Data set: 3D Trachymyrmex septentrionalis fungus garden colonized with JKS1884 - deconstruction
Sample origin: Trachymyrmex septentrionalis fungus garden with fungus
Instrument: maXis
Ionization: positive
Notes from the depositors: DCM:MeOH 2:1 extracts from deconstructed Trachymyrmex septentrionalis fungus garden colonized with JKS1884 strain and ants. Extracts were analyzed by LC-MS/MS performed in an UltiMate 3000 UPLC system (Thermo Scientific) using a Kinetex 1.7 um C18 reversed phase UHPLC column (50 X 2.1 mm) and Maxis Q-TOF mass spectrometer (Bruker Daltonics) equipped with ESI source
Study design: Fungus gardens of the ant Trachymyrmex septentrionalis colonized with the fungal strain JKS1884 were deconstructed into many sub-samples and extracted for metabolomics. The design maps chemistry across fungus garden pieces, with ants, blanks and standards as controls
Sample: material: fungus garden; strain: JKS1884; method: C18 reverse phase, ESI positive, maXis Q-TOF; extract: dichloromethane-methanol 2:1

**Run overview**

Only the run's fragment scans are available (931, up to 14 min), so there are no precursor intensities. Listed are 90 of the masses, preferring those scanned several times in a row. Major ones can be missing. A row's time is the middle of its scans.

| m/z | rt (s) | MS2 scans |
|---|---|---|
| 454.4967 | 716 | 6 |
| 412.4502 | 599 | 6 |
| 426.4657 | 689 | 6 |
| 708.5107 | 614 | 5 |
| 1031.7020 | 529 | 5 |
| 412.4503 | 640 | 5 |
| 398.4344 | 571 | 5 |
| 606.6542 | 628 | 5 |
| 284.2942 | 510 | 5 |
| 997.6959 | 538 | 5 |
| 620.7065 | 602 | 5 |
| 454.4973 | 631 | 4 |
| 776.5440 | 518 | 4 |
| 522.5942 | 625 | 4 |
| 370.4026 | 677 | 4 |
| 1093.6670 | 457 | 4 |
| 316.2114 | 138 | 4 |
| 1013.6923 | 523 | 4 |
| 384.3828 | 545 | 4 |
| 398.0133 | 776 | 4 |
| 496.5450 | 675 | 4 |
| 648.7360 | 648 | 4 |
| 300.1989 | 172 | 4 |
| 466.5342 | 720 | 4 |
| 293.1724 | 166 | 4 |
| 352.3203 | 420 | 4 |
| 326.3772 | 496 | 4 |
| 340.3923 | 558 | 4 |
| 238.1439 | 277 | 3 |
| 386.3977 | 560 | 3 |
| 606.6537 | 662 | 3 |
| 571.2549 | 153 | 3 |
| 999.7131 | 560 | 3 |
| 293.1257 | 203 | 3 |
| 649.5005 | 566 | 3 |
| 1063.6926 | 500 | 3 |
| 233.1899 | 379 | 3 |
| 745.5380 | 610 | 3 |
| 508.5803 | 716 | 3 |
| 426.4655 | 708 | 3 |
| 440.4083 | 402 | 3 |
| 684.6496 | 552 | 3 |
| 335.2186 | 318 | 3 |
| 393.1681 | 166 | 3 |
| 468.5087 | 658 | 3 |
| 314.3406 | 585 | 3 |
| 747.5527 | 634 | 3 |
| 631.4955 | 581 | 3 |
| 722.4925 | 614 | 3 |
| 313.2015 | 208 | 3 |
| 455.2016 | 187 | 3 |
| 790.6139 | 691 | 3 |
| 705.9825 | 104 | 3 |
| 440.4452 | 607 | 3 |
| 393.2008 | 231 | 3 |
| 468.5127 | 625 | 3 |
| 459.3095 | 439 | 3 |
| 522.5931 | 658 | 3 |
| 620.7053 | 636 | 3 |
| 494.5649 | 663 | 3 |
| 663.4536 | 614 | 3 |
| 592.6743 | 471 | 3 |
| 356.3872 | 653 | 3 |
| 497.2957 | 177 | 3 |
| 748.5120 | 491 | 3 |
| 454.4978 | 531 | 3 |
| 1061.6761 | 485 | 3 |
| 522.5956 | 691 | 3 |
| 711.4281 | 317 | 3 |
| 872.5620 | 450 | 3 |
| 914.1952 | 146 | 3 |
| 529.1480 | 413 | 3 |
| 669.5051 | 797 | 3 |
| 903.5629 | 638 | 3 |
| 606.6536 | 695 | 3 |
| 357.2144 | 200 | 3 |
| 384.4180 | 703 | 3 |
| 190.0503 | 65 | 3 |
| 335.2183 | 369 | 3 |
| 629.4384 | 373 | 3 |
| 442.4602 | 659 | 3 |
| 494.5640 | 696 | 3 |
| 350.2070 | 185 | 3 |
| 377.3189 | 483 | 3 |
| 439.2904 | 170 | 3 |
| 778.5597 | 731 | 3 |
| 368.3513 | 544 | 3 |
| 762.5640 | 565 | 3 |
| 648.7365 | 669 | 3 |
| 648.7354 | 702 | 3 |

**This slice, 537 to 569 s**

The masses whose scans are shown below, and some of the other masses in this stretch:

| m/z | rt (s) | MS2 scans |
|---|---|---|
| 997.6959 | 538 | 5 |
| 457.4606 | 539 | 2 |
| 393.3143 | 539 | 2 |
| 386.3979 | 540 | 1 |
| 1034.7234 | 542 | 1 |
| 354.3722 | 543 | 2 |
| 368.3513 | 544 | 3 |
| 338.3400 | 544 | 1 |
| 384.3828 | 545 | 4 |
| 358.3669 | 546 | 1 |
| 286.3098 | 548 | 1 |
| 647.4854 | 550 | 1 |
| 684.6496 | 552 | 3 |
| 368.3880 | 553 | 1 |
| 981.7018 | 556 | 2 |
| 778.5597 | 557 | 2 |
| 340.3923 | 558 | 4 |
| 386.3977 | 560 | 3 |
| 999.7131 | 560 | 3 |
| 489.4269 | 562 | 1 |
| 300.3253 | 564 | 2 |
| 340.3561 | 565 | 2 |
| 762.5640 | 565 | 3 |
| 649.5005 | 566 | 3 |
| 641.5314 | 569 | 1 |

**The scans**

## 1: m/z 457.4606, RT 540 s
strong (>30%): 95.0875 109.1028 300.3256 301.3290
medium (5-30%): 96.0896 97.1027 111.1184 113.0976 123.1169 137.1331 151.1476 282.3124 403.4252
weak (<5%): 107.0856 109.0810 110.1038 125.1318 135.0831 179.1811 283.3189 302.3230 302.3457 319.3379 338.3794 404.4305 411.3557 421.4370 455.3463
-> The ion is C29H61O3+. This scan alone may not settle the call. Some main peaks are unassigned, so the spectrum may be mixed.

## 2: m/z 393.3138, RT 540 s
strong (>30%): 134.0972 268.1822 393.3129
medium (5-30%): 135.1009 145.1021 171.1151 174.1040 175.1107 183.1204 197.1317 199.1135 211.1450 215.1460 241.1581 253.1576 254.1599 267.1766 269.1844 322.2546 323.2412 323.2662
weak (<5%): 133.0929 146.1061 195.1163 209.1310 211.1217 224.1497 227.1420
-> Ion formula probably C28H41O+. This scan alone may not settle the call. (p = 0.77).
Peaks:
  393.3129 precursor
  268.1822 C19H24O+•
  241.1581 C17H21O+
  197.1317 C15H17+
  195.1163 C15H15+
  145.1021 C11H13+
Chance of each structure:
  1alpha,25-dihydroxyvitamin D2, C=C1C(=CC=C2CCCC3(C)C2CCC3C(C)C=CC(C)C(C)(C)O)CC(O)CC1O as [M+H-2H2O]+ (0.16)
  ergosta-7,9(11),22-trien-3beta,5beta,6beta-triol, CC(C)C(C)C=CC(C)C1CCC2C3=CC(O)C4(O)CC(O)CCC4(C)C3=CCC21C as [M+H-2H2O]+ (0.05)
  C=C(C=CC(C)C1CCC2C3=CC=C4CCCCC4(C)C3CCC21C)C(C)C=O as [M+H]+ (0.04)
  other (0.75)

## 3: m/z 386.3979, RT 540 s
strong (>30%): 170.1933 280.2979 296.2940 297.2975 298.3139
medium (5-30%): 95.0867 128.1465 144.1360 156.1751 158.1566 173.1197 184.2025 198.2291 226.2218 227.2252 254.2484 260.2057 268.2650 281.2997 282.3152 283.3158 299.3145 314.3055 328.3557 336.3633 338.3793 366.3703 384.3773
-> Ion formula probably C24H52NO2+. This scan alone may not settle the call. Some main peaks are unassigned, so the spectrum may be mixed.

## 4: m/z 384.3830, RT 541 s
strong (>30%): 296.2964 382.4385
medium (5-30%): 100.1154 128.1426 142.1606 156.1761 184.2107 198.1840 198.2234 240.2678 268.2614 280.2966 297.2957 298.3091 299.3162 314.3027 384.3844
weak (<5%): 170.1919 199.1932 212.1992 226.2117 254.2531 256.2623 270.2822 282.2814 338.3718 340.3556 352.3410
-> The ion is C24H50NO2+. This scan alone may not settle the call.

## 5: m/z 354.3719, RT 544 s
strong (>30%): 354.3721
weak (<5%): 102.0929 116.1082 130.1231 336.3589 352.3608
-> The ion is C23H48NO+. This scan alone may not settle the call.

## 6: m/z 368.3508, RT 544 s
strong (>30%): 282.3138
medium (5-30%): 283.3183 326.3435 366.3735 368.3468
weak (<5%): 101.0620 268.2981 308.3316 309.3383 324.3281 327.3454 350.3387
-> Ion formula probably C23H46NO2+. This scan alone may not settle the call.

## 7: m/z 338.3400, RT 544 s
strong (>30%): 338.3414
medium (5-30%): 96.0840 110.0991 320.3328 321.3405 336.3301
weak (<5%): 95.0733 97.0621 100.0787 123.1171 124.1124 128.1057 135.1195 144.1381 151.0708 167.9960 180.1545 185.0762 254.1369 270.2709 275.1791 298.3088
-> The ion is C22H44NO+. This scan alone may not settle the call.

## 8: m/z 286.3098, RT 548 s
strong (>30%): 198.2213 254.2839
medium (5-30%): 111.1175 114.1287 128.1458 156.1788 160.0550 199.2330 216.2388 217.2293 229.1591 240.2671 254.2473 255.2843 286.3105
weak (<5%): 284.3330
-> The ion is C18H40NO+. This scan alone may not settle the call. (p = 0.98).
Peaks:
  286.3105 precursor
  254.2839 C17H36N+ (CH4O lost)
  198.2213 C13H28N+ (C5H12O lost)
  114.1287 C7H16N+
  111.1175 C8H15+

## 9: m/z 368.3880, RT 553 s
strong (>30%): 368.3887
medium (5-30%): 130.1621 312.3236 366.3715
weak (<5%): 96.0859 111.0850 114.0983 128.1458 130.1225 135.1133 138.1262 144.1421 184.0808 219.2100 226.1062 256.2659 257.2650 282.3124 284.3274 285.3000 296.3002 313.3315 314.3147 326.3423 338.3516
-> The ion is C24H50NO+. This scan alone may not settle the call.

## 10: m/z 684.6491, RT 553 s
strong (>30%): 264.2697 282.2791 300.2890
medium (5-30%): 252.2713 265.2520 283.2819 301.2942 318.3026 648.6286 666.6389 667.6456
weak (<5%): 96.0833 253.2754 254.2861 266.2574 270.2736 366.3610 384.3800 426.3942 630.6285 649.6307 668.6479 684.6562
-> Tentatively the lipid Cer 42:0;O4 (C42H85NO5, [M+H]+). (p = 0.53).
Peaks:
  684.6562 precursor
  666.6389 C42H84NO4+ (H2O lost)
  648.6286 C42H82NO3+ (2 H2O lost)
  318.3026 C18H40NO3+
  300.2890 C18H38NO2+
  282.2791 C18H36NO+
  265.2520 C18H33O+
  264.2697 C18H34N+

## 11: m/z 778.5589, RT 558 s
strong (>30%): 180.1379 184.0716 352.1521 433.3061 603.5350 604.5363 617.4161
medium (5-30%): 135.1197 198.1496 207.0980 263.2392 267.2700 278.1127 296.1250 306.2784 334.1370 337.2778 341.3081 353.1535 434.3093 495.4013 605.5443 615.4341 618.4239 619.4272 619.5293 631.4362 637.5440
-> Ion formula probably C41H81NO10P+. (p = 0.88). Class: Glycerophospholipids.
Peaks:
  637.5440 C39H73O6+
  631.4362 C34H64O8P+
  619.5293 C39H71O5+
  617.4161 C33H62O8P+
  603.5350 C39H71O4+
  433.3061 C23H46O5P+
  352.1521 C14H27NO7P+
  341.3081 C24H39N+•
  306.2784 C20H36NO+
  296.1250 C11H23NO6P+
  267.2700 C18H35O+
  198.1496 C11H20NO2+
  180.1379 C11H18NO+

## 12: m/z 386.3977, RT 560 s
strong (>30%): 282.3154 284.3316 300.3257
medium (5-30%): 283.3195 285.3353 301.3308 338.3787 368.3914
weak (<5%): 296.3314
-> Ion C24H52NO2+, likely [M+H]+ of C24H51NO2; structure open. (p = 0.72).
Peaks:
  368.3914 C24H50NO+ (H2O lost)
  338.3787 C23H48N+ (CH4O2 lost)
  300.3257 C19H42NO+ (C5H10O lost)
  284.3316 C19H42N+
  282.3154 C19H40N+

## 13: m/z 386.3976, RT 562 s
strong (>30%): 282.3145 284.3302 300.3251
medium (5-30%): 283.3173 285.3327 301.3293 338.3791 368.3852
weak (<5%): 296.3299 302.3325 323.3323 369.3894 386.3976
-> Ion C24H52NO2+, likely [M+H]+ of C24H51NO2; structure open. (p = 0.72).
Peaks:
  386.3976 precursor
  338.3791 C23H48N+ (CH4O2 lost)
  300.3251 C19H42NO+ (C5H10O lost)
  284.3302 C19H42N+
  282.3145 C19H40N+

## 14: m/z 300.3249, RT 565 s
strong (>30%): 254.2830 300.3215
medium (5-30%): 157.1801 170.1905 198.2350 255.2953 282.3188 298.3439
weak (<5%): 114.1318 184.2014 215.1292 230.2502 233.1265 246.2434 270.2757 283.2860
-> Ion formula probably C19H42NO+. May be an in-source fragment.

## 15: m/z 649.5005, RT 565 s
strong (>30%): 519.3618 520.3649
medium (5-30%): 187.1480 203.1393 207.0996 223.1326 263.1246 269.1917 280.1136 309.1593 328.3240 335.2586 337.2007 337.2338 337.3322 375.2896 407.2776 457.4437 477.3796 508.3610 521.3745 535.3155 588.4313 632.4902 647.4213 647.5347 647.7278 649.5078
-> Ion formula probably C37H70NaO7+. This scan alone may not settle the call.

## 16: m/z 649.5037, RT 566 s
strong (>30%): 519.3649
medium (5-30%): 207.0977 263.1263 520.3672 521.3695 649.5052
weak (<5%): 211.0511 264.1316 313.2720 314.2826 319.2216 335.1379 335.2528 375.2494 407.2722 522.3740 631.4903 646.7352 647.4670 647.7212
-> Ion formula probably C37H70NaO7+. This scan alone may not settle the call. (p = 0.70).
Peaks:
  649.5052 precursor
  519.3649 C29H52NaO6+
  263.1263 C13H20NaO4+

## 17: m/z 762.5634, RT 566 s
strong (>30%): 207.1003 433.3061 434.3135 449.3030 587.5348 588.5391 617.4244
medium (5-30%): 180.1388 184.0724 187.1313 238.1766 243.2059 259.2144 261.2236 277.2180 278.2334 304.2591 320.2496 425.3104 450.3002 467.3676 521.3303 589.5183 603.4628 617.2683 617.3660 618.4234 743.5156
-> Tentatively the lipid PA 38:2;O (C41H77O9P, [M+NH4]+). (p = 0.58).
Peaks:
  589.5183 C38H69O4+
  467.3676 C28H52O3P+
  450.3002 C22H45NO6P+
  449.3030 C23H46O6P+
  433.3061 C23H46O5P+
  278.2334 C14H32NO4+
  277.2180 C18H29O2+
  180.1388 C11H18NO+

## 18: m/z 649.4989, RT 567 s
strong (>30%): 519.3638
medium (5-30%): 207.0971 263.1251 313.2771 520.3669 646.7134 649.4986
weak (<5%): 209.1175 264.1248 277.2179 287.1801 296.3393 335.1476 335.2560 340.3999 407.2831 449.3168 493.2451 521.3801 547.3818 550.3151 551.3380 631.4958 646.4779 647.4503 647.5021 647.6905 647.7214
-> Ion formula probably C37H70NaO7+. This scan alone may not settle the call. (p = 0.74).
Peaks:
  649.4986 precursor
  519.3638 C29H52NaO6+
  263.1251 C13H20NaO4+

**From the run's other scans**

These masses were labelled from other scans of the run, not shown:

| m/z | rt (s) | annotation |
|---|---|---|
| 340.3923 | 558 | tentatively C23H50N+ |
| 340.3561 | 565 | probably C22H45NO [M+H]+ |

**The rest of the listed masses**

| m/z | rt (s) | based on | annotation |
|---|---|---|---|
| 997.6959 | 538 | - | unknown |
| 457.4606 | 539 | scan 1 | probably C29H61O3+ (the spectrum may be mixed) |
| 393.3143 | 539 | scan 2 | tentatively C28H41O+ |
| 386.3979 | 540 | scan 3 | tentatively C24H52NO2+ (the spectrum may be mixed) |
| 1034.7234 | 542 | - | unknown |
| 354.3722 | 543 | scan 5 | probably C23H48NO+ |
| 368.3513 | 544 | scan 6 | tentatively C23H46NO2+ |
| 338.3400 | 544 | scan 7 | probably C22H44NO+ |
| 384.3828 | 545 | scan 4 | probably C24H50NO2+ |
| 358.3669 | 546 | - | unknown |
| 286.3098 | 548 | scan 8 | probably C18H40NO+ |
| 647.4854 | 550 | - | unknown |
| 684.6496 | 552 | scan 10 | tentatively Cer 42:0;O4, C42H85NO5 [M+H]+ |
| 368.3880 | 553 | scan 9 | probably C24H50NO+ |
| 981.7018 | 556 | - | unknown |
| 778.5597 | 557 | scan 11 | tentatively C41H81NO10P+ |
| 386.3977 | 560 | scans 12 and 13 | probably C24H51NO2 [M+H]+ |
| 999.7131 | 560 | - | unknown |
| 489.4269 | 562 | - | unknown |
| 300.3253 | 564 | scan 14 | tentatively C19H42NO+ |
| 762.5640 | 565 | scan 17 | tentatively PA 38:2;O, C41H77O9P [M+NH4]+ |
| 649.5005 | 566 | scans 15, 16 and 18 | tentatively C37H70NaO7+ |
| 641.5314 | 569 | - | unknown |